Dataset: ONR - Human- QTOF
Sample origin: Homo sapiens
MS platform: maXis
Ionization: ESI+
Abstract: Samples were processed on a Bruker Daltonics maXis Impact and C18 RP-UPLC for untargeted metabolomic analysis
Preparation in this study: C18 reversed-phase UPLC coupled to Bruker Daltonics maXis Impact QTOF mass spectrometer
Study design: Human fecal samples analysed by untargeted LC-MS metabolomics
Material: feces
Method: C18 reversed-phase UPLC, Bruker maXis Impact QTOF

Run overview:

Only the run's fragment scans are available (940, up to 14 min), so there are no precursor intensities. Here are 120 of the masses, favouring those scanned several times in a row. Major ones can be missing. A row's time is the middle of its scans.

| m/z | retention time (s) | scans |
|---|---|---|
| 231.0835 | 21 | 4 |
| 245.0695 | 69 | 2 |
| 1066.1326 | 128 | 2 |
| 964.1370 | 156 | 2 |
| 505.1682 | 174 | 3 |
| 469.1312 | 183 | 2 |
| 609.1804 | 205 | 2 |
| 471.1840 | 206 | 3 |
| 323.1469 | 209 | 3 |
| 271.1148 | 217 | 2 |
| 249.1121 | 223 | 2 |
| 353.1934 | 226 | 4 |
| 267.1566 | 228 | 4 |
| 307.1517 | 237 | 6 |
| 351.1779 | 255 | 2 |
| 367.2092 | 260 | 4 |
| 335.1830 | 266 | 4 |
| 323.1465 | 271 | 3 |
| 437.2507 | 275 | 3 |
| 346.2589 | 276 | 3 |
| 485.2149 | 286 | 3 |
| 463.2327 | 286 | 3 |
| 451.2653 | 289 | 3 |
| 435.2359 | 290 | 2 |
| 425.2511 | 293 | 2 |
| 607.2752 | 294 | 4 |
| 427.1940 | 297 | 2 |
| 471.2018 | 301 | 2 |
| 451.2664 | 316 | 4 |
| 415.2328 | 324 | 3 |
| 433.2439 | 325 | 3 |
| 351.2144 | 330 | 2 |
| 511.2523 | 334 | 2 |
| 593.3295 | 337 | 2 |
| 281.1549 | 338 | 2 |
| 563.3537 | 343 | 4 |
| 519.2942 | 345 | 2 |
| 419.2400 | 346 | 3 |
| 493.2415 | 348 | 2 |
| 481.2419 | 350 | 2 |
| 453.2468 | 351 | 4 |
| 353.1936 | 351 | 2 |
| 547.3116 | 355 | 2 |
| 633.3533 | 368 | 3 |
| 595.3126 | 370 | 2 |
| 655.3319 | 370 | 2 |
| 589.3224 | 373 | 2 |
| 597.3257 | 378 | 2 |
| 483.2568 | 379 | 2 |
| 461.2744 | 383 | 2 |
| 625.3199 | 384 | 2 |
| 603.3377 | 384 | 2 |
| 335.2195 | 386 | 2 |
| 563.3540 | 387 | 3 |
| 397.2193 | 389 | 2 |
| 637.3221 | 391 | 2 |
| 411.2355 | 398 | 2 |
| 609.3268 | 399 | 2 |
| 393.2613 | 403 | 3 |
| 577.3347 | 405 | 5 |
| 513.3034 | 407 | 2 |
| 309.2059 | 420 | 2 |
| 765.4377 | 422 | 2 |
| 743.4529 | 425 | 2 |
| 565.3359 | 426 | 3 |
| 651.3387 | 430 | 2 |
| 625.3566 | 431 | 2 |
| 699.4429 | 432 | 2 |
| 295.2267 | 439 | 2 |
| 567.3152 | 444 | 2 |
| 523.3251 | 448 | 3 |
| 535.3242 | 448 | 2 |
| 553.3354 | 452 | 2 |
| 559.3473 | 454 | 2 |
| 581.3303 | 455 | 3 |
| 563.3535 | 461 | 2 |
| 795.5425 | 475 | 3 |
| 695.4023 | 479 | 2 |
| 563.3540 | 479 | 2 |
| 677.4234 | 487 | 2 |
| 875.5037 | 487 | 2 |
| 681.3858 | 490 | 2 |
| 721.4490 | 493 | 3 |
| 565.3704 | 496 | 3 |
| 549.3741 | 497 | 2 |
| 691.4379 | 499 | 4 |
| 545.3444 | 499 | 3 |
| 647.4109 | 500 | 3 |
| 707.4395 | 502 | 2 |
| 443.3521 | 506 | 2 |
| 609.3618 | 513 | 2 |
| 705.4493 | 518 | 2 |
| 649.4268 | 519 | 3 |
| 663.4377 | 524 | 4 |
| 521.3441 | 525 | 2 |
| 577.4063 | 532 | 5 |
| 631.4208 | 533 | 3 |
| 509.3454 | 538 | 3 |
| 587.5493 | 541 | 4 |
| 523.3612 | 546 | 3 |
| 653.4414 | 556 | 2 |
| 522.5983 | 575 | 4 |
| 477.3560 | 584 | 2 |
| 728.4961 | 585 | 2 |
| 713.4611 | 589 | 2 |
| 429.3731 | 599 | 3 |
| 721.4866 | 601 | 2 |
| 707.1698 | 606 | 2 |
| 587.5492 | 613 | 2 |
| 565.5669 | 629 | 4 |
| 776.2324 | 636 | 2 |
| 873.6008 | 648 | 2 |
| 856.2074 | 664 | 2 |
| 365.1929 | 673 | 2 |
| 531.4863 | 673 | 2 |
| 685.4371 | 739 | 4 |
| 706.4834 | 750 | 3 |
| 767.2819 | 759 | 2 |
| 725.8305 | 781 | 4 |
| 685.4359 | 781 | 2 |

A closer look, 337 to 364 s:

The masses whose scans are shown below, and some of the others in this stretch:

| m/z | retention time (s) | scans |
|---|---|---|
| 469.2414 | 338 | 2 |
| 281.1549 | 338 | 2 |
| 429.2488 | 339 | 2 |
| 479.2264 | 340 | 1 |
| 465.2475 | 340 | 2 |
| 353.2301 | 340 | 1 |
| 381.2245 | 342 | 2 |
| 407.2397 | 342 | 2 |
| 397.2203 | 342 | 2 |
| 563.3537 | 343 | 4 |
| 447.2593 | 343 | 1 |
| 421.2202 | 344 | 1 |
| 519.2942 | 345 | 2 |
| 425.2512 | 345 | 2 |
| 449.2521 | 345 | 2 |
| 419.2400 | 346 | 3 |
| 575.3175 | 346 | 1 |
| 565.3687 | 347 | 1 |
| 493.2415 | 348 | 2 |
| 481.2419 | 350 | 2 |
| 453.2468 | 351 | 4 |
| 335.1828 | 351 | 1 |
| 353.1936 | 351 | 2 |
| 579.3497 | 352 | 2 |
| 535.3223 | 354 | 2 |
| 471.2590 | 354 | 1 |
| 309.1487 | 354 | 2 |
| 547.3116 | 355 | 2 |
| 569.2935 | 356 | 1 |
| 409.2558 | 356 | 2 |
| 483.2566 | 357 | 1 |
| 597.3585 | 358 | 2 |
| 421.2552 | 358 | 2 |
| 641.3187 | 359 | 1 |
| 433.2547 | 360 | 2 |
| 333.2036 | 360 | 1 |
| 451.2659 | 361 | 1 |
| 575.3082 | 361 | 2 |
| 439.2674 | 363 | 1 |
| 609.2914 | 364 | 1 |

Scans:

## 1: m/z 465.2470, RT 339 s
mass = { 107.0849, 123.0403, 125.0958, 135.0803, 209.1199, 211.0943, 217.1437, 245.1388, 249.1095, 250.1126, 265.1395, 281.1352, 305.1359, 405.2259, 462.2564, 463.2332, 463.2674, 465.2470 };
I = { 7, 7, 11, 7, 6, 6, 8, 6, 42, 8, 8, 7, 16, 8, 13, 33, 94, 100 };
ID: Low-mass fragments fit 135.0803 C9H11O+, 125.0958 C8H13O+, 107.0849 C8H11+. No formula scored well. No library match.

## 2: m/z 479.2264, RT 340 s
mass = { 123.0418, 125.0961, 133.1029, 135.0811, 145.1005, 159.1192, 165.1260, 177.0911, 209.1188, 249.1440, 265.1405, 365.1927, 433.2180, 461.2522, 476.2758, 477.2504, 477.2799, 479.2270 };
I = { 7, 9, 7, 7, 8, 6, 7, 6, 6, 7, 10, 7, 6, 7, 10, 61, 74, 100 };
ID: Low-mass fragments fit 125.0961 C8H13O+. No formula scored well. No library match.

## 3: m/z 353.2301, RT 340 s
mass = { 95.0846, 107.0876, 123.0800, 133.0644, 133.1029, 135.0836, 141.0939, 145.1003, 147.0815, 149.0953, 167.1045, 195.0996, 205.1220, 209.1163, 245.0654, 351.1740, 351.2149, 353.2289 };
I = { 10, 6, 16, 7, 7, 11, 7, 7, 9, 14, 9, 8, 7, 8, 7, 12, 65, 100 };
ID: Best ion formula, uncertain: C18H34NaO5+. This scan alone may not settle the call.

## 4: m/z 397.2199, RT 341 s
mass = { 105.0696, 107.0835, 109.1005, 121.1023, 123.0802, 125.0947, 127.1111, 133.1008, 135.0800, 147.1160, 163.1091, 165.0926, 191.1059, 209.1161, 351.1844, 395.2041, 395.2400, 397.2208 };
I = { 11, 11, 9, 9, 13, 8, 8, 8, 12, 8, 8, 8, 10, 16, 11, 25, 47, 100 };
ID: Low-mass fragments fit 135.0800 C9H11O+, 133.1008 C10H13+, 127.1111 C8H15O+, 123.0802 C8H11O+, 105.0696 C8H9+. No formula scored well. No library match.

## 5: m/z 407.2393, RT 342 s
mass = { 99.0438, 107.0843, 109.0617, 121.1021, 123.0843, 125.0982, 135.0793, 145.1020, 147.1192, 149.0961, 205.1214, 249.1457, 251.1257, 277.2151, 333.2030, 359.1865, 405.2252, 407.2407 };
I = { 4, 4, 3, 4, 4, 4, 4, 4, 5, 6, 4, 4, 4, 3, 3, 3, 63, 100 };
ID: Best ion formula, uncertain: C21H36NaO6+. This scan alone may not settle the call.

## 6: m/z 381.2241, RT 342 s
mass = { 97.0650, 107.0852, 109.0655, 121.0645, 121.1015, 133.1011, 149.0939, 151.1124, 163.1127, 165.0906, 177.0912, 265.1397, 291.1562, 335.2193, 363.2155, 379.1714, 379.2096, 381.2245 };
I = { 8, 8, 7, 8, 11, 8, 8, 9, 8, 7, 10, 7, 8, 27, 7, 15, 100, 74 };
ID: Precursor loses CH2O2 to 335.2193. Low-mass fragments fit 133.1011 C10H13+, 121.1015 C9H13+, 121.0645 C8H9O+, 107.0852 C8H11+, 97.0650 C6H9O+. No formula scored well. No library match.

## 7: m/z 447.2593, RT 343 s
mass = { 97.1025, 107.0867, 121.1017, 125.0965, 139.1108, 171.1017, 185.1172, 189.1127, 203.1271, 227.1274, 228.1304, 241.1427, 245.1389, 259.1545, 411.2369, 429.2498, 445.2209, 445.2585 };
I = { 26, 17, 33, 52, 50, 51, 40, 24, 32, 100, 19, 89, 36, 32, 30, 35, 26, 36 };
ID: Best ion formula, uncertain: C22H39O9+.
Assigned peaks: m/z 121.1017 C9H13+; m/z 125.0965 C8H13O+; m/z 139.1108 C9H15O+; m/z 171.1017 C9H15O3+; m/z 185.1172 C10H17O3+; m/z 189.1127 C9H17O4+; m/z 203.1271 C10H19O4+; m/z 227.1274 C12H19O4+; m/z 241.1427 C13H21O4+; m/z 245.1389 C12H21O5+; m/z 259.1545 C13H23O5+; m/z 411.2369 C22H35O7+ loss of 2 H2O

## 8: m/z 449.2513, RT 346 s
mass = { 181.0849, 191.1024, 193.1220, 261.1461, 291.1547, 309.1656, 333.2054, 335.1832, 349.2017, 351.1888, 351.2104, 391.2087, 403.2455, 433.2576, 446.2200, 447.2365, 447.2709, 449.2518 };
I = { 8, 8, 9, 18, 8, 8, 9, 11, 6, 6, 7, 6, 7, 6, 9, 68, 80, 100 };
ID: No formula scored well. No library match.

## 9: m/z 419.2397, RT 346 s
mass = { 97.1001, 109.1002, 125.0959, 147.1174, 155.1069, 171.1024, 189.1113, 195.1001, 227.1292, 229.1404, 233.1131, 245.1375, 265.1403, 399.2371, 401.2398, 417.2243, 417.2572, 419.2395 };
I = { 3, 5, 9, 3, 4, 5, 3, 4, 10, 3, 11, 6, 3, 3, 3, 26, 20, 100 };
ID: Best ion formula, uncertain: C22H36NaO6+. This scan alone may not settle the call.

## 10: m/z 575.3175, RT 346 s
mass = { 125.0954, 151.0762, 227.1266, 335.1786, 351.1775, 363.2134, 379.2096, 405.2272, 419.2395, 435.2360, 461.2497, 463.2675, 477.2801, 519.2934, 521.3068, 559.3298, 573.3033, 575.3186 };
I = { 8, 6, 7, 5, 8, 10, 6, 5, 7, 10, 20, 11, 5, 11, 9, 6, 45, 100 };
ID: Best ion formula, uncertain: C30H48NaO9+. This scan alone may not settle the call. (p = 0.74).
Assigned peaks: m/z 125.0954 C8H13O+; m/z 227.1266 C12H19O4+; m/z 351.1775 C17H28NaO6+; m/z 363.2134 C19H32NaO5+; m/z 379.2096 C19H32NaO6+; m/z 405.2272 C23H33O6+; m/z 419.2395 C22H36NaO6+; m/z 461.2497 C24H38NaO7+; m/z 463.2675 C26H39O7+; m/z 521.3068 C27H46NaO8+ loss of C3H2O; m/z 575.3186 C30H48NaO9+ (precursor)

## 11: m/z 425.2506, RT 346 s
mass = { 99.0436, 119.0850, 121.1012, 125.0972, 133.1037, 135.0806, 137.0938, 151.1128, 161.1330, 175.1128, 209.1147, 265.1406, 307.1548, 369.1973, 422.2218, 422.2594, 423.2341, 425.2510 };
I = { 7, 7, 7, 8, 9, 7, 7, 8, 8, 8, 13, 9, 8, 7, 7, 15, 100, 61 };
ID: Best ion formula, uncertain: C21H38NaO7+. This ion alone may not settle the call.

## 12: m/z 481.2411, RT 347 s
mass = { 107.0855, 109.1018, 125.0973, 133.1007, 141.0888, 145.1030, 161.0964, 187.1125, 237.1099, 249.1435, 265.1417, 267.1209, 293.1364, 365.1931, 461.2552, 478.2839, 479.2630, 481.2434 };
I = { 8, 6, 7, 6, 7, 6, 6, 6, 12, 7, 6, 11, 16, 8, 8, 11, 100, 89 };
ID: Low-mass fragments fit 133.1007 C10H13+, 107.0855 C8H11+. No formula scored well. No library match.

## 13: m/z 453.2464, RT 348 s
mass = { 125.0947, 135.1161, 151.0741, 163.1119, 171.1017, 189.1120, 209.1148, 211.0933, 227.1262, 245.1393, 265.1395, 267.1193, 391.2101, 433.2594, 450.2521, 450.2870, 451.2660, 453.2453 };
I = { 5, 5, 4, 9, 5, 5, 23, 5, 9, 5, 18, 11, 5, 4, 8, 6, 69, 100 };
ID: Low-mass fragments fit 171.1017 C9H15O3+, 163.1119 C11H15O+. No formula scored well. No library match.

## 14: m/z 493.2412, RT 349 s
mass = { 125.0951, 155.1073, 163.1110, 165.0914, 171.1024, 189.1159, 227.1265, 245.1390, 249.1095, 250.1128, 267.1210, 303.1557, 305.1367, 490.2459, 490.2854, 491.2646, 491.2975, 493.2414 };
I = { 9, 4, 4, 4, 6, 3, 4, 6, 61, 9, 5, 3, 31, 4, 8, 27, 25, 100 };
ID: Best ion formula, uncertain: C24H38NaO9+. This scan alone may not settle the call.

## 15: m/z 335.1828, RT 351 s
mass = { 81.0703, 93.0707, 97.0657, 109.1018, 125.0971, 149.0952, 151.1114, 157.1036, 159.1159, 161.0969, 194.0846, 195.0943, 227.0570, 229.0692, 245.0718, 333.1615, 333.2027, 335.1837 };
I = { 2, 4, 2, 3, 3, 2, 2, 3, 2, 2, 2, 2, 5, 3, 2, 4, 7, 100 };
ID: Best ion formula, uncertain: C17H28NaO5+. This scan alone may not settle the call.

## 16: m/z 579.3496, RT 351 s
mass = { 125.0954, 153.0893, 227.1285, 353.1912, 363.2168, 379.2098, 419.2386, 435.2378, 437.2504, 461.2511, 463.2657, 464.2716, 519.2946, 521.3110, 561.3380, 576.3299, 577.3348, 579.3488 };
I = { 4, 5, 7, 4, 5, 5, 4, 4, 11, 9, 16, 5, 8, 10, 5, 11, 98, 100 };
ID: No formula scored well. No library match.

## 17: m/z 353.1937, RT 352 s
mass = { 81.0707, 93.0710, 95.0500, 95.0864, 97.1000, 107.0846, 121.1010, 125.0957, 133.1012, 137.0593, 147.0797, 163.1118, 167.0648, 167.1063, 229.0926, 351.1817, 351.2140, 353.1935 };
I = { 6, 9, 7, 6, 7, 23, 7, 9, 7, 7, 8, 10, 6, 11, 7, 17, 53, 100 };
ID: Best ion formula, uncertain: C17H30NaO6+. This ion alone may not settle the call.

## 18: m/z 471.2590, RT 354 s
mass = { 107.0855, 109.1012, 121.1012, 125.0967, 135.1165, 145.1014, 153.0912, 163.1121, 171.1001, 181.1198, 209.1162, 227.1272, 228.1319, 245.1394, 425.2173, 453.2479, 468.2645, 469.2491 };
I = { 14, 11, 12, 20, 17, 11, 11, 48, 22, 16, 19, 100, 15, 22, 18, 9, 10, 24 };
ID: Likely formula C24H38O9 ([M+H]+, ion C24H39O9+). (p = 0.79).
Assigned peaks: m/z 107.0855 C8H11+; m/z 109.1012 C8H13+; m/z 121.1012 C9H13+; m/z 125.0967 C8H13O+; m/z 135.1165 C10H15+; m/z 145.1014 C11H13+; m/z 153.0912 C9H13O2+; m/z 163.1121 C11H15O+; m/z 209.1162 C12H17O3+; m/z 227.1272 C12H19O4+; m/z 425.2173 C22H33O8+ loss of C2H6O; m/z 453.2479 C24H37O8+ loss of H2O

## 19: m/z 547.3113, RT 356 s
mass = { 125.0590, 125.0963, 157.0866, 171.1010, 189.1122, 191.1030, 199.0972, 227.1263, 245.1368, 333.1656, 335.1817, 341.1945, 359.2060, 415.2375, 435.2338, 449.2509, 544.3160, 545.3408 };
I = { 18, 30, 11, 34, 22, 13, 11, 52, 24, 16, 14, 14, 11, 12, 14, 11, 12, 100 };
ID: Low-mass fragments fit 171.1010 C9H15O3+, 125.0963 C8H13O+. No formula scored well. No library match.

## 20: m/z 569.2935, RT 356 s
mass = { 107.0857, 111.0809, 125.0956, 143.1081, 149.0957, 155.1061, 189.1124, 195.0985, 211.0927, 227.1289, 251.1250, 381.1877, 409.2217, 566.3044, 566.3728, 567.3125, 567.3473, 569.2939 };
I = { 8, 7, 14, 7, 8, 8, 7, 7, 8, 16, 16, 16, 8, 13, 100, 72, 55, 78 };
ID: Low-mass fragments fit 155.1061 C9H15O2+, 149.0957 C10H13O+, 125.0956 C8H13O+, 107.0857 C8H11+. No formula scored well. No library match.

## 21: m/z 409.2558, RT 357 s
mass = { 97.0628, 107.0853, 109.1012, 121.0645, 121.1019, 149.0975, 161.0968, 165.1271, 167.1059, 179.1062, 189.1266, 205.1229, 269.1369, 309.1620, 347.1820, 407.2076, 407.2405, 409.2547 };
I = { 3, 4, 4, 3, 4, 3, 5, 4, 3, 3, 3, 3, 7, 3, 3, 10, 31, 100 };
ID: Best ion formula, uncertain: C21H38NaO6+. This scan alone may not settle the call.

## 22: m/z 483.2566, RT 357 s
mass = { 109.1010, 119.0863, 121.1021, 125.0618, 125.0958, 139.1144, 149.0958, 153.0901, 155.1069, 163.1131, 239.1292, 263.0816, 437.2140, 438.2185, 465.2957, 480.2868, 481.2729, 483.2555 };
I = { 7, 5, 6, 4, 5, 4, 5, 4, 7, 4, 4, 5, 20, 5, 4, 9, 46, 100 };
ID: Precursor loses C2H6O to 437.2140. Low-mass fragments fit 155.1069 C9H15O2+, 149.0958 C10H13O+, 125.0958 C8H13O+, 109.1010 C8H13+. No formula scored well. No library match.

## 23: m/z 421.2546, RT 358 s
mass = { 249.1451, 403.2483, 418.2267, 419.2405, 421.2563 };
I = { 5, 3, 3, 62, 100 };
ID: Likely formula C22H38O6 ([M+Na]+, ion C22H38NaO6+).

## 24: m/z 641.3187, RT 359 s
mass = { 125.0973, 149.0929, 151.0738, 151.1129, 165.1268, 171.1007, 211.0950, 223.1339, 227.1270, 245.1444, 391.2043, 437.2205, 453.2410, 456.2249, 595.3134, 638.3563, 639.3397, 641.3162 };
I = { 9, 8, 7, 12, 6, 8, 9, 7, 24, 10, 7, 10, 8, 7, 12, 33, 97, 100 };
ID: Precursor loses CH2O2 to 595.3134. Low-mass fragments fit 165.1268 C11H17O+. No formula scored well. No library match.

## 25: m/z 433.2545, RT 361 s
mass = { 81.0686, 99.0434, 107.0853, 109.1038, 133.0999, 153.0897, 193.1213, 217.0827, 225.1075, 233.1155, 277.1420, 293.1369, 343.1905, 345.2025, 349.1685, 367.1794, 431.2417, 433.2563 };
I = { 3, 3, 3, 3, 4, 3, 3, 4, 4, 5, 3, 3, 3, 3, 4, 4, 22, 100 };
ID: Low-mass fragments fit 107.0853 C8H11+. No formula scored well. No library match.

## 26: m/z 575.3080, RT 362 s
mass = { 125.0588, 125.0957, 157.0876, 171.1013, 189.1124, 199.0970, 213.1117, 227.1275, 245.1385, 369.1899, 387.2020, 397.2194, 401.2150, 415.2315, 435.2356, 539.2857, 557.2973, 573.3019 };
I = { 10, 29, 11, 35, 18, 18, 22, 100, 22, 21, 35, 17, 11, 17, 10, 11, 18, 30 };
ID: Best ion formula, uncertain: C28H47O12+.
Assigned peaks: m/z 125.0588 C7H9O2+; m/z 125.0957 C8H13O+; m/z 171.1013 C9H15O3+; m/z 189.1124 C9H17O4+; m/z 199.0970 C10H15O4+; m/z 213.1117 C11H17O4+; m/z 227.1275 C12H19O4+; m/z 245.1385 C12H21O5+; m/z 369.1899 C19H29O7+; m/z 415.2315 C21H35O8+; m/z 539.2857 C28H43O10+ loss of 2 H2O

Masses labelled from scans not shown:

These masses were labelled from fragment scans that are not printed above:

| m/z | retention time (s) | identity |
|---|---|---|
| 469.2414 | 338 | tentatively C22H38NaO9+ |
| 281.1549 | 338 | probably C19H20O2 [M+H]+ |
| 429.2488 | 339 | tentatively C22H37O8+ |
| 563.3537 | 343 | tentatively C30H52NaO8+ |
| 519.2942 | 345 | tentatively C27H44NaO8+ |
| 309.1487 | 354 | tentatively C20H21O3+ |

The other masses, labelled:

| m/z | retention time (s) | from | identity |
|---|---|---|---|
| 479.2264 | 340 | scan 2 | unlabelled |
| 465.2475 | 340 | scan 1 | unlabelled |
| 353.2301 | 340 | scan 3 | tentatively C18H34NaO5+ |
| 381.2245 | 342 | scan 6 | unlabelled |
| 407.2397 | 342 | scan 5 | tentatively C21H36NaO6+ |
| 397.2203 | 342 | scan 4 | unlabelled |
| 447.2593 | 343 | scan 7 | tentatively C22H39O9+ |
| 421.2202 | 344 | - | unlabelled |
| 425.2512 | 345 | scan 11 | tentatively C21H38NaO7+ |
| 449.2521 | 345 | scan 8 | unlabelled |
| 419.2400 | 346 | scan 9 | tentatively C22H36NaO6+ |
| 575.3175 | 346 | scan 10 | tentatively C30H48NaO9+ |
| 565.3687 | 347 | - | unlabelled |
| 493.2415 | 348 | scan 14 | tentatively C24H38NaO9+ |
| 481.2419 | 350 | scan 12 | unlabelled |
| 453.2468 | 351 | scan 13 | unlabelled |
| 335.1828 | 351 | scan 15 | tentatively C17H28NaO5+ |
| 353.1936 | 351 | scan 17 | tentatively C17H30NaO6+ |
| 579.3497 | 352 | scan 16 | unlabelled |
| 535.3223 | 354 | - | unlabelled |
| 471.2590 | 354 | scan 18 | probably C24H38O9 [M+H]+ |
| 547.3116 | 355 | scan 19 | unlabelled |
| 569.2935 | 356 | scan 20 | unlabelled |
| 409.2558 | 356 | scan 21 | tentatively C21H38NaO6+ |
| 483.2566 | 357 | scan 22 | unlabelled |
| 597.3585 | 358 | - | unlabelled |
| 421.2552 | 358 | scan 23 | probably C22H38O6 [M+Na]+ |
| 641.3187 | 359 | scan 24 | unlabelled |
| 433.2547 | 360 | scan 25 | unlabelled |
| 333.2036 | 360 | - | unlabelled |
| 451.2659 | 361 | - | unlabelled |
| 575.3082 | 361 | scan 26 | tentatively C28H47O12+ |
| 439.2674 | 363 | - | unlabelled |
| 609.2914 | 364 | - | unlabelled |